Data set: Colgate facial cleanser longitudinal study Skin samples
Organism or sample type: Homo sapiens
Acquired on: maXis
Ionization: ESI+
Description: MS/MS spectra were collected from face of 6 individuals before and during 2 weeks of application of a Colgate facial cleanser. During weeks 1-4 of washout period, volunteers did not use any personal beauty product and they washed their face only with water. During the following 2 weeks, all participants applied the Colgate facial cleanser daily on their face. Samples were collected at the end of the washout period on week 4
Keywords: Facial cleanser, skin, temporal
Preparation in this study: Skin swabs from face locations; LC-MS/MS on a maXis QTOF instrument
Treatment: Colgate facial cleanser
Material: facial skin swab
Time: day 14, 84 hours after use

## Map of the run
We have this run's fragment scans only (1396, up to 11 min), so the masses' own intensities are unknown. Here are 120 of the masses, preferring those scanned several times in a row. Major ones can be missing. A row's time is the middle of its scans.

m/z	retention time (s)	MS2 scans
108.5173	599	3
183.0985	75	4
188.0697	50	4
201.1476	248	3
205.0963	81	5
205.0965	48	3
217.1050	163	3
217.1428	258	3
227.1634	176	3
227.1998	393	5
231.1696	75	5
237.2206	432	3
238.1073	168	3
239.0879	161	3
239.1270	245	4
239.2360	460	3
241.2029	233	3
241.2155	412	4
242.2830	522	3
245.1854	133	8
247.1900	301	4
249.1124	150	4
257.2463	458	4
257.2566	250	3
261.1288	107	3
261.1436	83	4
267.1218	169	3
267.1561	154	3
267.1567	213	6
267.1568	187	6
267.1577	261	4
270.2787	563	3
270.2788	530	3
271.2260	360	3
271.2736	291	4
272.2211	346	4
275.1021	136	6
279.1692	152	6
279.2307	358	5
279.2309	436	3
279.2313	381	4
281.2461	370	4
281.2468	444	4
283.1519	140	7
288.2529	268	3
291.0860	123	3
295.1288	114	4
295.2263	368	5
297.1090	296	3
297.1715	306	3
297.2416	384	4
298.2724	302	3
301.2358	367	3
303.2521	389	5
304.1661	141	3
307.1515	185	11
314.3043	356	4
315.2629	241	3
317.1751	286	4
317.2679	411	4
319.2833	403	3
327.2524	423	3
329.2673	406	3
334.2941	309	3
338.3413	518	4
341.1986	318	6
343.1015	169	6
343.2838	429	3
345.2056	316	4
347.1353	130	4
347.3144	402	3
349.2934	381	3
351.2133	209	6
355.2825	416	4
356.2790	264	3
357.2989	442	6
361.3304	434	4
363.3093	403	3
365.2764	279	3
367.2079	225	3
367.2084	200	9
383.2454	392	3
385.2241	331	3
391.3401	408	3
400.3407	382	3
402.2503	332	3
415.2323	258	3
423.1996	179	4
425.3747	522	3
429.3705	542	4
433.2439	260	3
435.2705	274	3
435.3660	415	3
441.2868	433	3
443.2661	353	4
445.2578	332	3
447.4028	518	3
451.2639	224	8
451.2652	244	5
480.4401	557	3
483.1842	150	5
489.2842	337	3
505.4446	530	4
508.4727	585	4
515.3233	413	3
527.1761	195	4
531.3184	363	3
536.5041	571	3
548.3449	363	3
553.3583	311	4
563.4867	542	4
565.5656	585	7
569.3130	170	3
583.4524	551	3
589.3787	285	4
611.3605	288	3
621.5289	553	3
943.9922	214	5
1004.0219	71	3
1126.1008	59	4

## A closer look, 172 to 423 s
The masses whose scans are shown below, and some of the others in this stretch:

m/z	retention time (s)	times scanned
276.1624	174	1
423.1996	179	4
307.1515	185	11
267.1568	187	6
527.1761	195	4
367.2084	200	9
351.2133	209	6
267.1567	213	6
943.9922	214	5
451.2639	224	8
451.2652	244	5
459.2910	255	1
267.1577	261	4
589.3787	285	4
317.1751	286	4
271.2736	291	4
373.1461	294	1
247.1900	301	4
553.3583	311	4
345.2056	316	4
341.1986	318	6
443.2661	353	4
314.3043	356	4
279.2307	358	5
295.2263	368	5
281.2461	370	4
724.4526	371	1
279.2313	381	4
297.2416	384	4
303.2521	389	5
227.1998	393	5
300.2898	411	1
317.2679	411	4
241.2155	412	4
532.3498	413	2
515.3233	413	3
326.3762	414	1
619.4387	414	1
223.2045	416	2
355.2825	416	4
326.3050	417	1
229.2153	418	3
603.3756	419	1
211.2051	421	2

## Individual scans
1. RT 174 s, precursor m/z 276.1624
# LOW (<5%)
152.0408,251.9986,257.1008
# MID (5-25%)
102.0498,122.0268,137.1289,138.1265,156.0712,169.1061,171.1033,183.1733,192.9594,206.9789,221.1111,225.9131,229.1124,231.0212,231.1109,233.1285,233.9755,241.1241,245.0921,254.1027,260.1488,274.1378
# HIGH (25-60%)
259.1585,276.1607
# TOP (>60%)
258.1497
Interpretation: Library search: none. Formula candidates: C13H26NO3S+, score 0.65. Top candidate: [M+H]+ of C13H25NO3S. Assuming C13H26NO3S+: fragments: 258.1497 C13H24NO2S+, 241.1241 C13H21O2S+, 183.1733 C12H23O+, 138.1265 C9H16N+, 122.0268 C3H8NO2S+.

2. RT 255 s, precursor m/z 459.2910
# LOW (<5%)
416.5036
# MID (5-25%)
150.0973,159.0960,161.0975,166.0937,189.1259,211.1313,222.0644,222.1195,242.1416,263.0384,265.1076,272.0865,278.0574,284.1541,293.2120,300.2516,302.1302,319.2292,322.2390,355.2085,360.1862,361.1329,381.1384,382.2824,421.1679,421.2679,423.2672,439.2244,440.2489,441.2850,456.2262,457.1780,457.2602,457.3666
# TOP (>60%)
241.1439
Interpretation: Ion formula C22H44NaO8+; adduct and structure open. This ion alone may not settle the call.

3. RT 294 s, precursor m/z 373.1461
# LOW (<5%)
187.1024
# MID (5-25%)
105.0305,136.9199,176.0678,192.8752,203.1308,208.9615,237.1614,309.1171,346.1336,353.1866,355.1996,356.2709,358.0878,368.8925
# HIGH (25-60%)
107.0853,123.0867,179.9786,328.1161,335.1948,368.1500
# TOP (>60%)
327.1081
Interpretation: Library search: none. No confident formula. Mass differences fit HCN to 346.1336. Fragments with one fitting formula: 107.0853 C8H11+.

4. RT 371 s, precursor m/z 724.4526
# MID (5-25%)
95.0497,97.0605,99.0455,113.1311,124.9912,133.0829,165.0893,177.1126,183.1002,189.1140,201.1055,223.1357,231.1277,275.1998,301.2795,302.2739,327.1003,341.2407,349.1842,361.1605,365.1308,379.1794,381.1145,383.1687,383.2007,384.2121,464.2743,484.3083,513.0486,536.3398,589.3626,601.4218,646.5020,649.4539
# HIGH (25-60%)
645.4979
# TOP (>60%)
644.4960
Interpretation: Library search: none. No confident formula. Mass differences fit SO3 to 644.4960. Fragments with one fitting formula: 113.1311 C8H17+, 95.0497 C6H7O+.

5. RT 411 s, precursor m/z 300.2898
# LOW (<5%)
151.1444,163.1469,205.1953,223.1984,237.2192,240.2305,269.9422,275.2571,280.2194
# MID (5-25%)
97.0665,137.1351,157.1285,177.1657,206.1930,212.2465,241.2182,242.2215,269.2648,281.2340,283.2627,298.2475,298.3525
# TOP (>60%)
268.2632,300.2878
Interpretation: Likely formula C18H37NO2 ([M+H]+, ion C18H38NO2+). Estimated probability 0.79.
Peaks: 163.1469: C12H19+; 237.2192: C16H29O+; 268.2632: C17H34NO+ (loss of CH4O); 283.2627: C18H35O2+ (loss of NH3); 300.2878: C18H38NO2+ precursor

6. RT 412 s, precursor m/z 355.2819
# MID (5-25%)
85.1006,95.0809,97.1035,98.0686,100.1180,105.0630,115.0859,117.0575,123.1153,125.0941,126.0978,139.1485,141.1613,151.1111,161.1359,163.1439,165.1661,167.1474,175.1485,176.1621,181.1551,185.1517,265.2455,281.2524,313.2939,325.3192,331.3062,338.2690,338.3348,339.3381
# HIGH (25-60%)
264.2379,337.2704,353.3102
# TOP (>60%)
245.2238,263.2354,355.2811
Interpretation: Likely the lipid MG 18:2 (C21H38O4, [M+H]+).

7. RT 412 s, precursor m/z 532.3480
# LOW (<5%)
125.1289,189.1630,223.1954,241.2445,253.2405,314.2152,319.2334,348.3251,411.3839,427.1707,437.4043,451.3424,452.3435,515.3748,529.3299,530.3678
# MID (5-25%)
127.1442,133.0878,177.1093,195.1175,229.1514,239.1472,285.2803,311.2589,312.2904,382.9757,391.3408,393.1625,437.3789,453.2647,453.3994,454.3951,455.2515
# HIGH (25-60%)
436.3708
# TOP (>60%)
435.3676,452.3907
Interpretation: Tentative composition C24H54NO9S+. Estimated probability 0.75.
Peaks: 189.1630: C14H21+; 195.1175: C15H15+; 285.2803: C18H37O2+; 348.3251: C23H42NO+; 391.3408: C22H47O5+; 435.3676: C24H51O6+ (loss of H3NO3S); 452.3435: C23H50NO5S+ (loss of CH4O4)

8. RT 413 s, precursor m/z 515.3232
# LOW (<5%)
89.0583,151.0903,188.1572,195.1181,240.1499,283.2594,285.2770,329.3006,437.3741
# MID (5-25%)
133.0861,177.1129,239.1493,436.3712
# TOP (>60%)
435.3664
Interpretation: Tentatively CCCCCCCCCCCCCCOCCOCCOCCOCCOCCOS(=O)(=O)O or a related isomer (C24H50O9S, [M+H]+). Estimated probability 0.62.
Peaks: 133.0861: C6H13O3+; 177.1129: C8H17O4+; 239.1493: C10H23O6+; 285.2770: C18H37O2+; 435.3664: C24H51O6+ (loss of SO3)

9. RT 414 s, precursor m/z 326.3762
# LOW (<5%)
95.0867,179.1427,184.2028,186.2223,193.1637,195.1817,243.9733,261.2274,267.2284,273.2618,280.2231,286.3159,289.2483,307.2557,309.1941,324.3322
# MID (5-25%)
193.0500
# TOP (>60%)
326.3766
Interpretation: Ion formula C22H48N+; adduct and structure open. A better scan would help confirm this.

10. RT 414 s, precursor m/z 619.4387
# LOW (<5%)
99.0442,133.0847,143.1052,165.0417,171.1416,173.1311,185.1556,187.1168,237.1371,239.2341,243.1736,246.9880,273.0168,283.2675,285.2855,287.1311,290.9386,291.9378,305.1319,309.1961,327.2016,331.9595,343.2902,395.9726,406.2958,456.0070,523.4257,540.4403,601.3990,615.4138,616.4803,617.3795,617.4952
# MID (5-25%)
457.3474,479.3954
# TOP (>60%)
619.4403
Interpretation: Tentative composition C31H64NaO10+. This ion alone may not settle the call.

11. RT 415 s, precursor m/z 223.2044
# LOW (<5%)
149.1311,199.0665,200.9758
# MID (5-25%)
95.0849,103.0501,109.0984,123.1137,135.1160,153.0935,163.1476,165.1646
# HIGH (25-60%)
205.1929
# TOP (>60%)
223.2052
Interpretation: Ion formula C15H27O+; adduct and structure open. A better scan would help confirm this.

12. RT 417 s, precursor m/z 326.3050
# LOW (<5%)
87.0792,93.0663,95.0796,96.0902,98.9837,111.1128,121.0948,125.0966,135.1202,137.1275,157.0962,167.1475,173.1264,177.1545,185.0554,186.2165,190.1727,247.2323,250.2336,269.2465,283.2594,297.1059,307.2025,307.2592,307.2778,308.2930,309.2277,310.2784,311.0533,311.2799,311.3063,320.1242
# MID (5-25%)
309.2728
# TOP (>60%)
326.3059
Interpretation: Likely formula C20H39NO2 ([M+H]+, ion C20H40NO2+).

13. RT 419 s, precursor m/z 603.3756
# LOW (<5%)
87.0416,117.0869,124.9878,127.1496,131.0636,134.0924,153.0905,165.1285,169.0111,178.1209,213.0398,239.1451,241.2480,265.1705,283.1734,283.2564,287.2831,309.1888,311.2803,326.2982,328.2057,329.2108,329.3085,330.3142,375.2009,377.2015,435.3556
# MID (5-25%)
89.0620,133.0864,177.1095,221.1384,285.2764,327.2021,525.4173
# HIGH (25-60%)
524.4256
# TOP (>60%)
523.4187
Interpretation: Tentatively CCCCCCCCCCCCCCOCCOCCOCCOCCOCCOCCOCCOS(=O)(=O)O or a related isomer (C28H58O11S, [M+H]+). Estimated probability 0.51. Class: Organic sulfuric acids and derivatives.
Peaks: 133.0864: C6H13O3+; 221.1384: C10H21O5+; 285.2764: C18H37O2+; 327.2021: C14H31O8+; 523.4187: C28H59O8+ (loss of SO3)

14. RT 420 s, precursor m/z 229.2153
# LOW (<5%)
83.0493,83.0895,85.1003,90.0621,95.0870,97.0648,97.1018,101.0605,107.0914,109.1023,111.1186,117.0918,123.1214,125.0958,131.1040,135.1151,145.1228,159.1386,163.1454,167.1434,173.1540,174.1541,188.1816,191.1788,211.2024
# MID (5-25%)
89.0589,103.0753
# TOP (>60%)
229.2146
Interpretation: Likely the lipid FA 14:0 (C14H28O2, [M+H]+). Estimated probability 0.77.
Peaks: 83.0493: C5H7O+; 85.1003: C6H13+; 97.0648: C6H9O+; 97.1018: C7H13+; 101.0605: C5H9O2+; 103.0753: C5H11O2+; 109.1023: C8H13+; 117.0918: C6H13O2+; 125.0958: C8H13O+; 145.1228: C8H17O2+ (loss of C6H12); 159.1386: C9H19O2+ (loss of C5H10); 167.1434: C11H19O+; 173.1540: C10H21O2+ (loss of C4H8); 229.2146: C14H29O2+ precursor

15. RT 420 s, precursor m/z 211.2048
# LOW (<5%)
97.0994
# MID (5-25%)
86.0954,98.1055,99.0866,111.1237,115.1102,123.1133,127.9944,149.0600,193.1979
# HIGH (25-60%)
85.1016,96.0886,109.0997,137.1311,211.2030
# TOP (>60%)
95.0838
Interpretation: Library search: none. No confident formula. Fragments with one fitting formula: 85.1016 C6H13+.

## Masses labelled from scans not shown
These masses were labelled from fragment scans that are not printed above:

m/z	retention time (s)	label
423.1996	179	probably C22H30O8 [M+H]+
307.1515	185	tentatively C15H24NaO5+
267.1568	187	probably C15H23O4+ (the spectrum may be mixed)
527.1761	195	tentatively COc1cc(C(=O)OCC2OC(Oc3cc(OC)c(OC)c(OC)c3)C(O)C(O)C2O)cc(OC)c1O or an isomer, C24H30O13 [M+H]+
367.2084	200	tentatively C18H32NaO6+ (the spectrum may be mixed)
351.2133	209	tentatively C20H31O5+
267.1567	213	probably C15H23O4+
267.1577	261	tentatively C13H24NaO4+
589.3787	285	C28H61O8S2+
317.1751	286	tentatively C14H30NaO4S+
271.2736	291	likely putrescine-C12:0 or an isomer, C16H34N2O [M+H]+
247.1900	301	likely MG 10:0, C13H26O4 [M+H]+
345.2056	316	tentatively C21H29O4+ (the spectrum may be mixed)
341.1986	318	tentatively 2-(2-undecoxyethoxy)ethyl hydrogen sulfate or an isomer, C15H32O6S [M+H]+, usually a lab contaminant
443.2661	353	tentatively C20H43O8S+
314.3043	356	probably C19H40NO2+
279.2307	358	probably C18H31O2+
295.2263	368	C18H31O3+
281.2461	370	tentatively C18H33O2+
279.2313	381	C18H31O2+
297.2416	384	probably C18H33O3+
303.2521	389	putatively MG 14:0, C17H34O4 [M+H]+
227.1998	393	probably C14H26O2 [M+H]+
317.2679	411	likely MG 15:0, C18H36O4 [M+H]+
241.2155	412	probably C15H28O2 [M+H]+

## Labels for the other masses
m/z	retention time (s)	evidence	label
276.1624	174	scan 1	unassigned
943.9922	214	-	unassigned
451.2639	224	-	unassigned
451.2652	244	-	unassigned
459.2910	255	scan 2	probably C22H44NaO8+
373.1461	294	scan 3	unassigned
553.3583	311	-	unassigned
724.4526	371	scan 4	unassigned
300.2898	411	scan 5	probably C18H37NO2 [M+H]+
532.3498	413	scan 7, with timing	probably [M+NH4]+ of the molecule that gives 515.3233 (tentatively CCCCCCCCCCCCCCOCCOCCOCCOCCOCCOS(=O)(=O)O or an isomer), usually a lab contaminant
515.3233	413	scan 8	tentatively CCCCCCCCCCCCCCOCCOCCOCCOCCOCCOS(=O)(=O)O or an isomer, C24H50O9S [M+H]+, usually a lab contaminant
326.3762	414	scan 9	probably C22H48N+
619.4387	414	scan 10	tentatively C31H64NaO10+
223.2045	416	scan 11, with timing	probably [M+H-H2O]+ of the molecule that gives 241.2155 (C15H28O2)
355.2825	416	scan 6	likely MG 18:2, C21H38O4 [M+H]+
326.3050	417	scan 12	probably C20H39NO2 [M+H]+
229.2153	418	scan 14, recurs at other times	likely FA 14:0, C14H28O2 [M+H]+ (perhaps background, or a peak's tail)
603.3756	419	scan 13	tentatively CCCCCCCCCCCCCCOCCOCCOCCOCCOCCOCCOCCOS(=O)(=O)O or an isomer, C28H58O11S [M+H]+, usually a lab contaminant
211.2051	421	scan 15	unassigned

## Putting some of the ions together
- At 412 s, 2 masses probably come from one molecule, C15H28O2: 241.2155 [M+H]+ and 223.2045 [M+H-H2O]+.
- At 413 s, 2 masses probably come from one molecule, tentatively CCCCCCCCCCCCCCOCCOCCOCCOCCOCCOS(=O)(=O)O or an isomer (C24H50O9S), usually a lab contaminant: 515.3233 [M+H]+ and 532.3498 [M+NH4]+.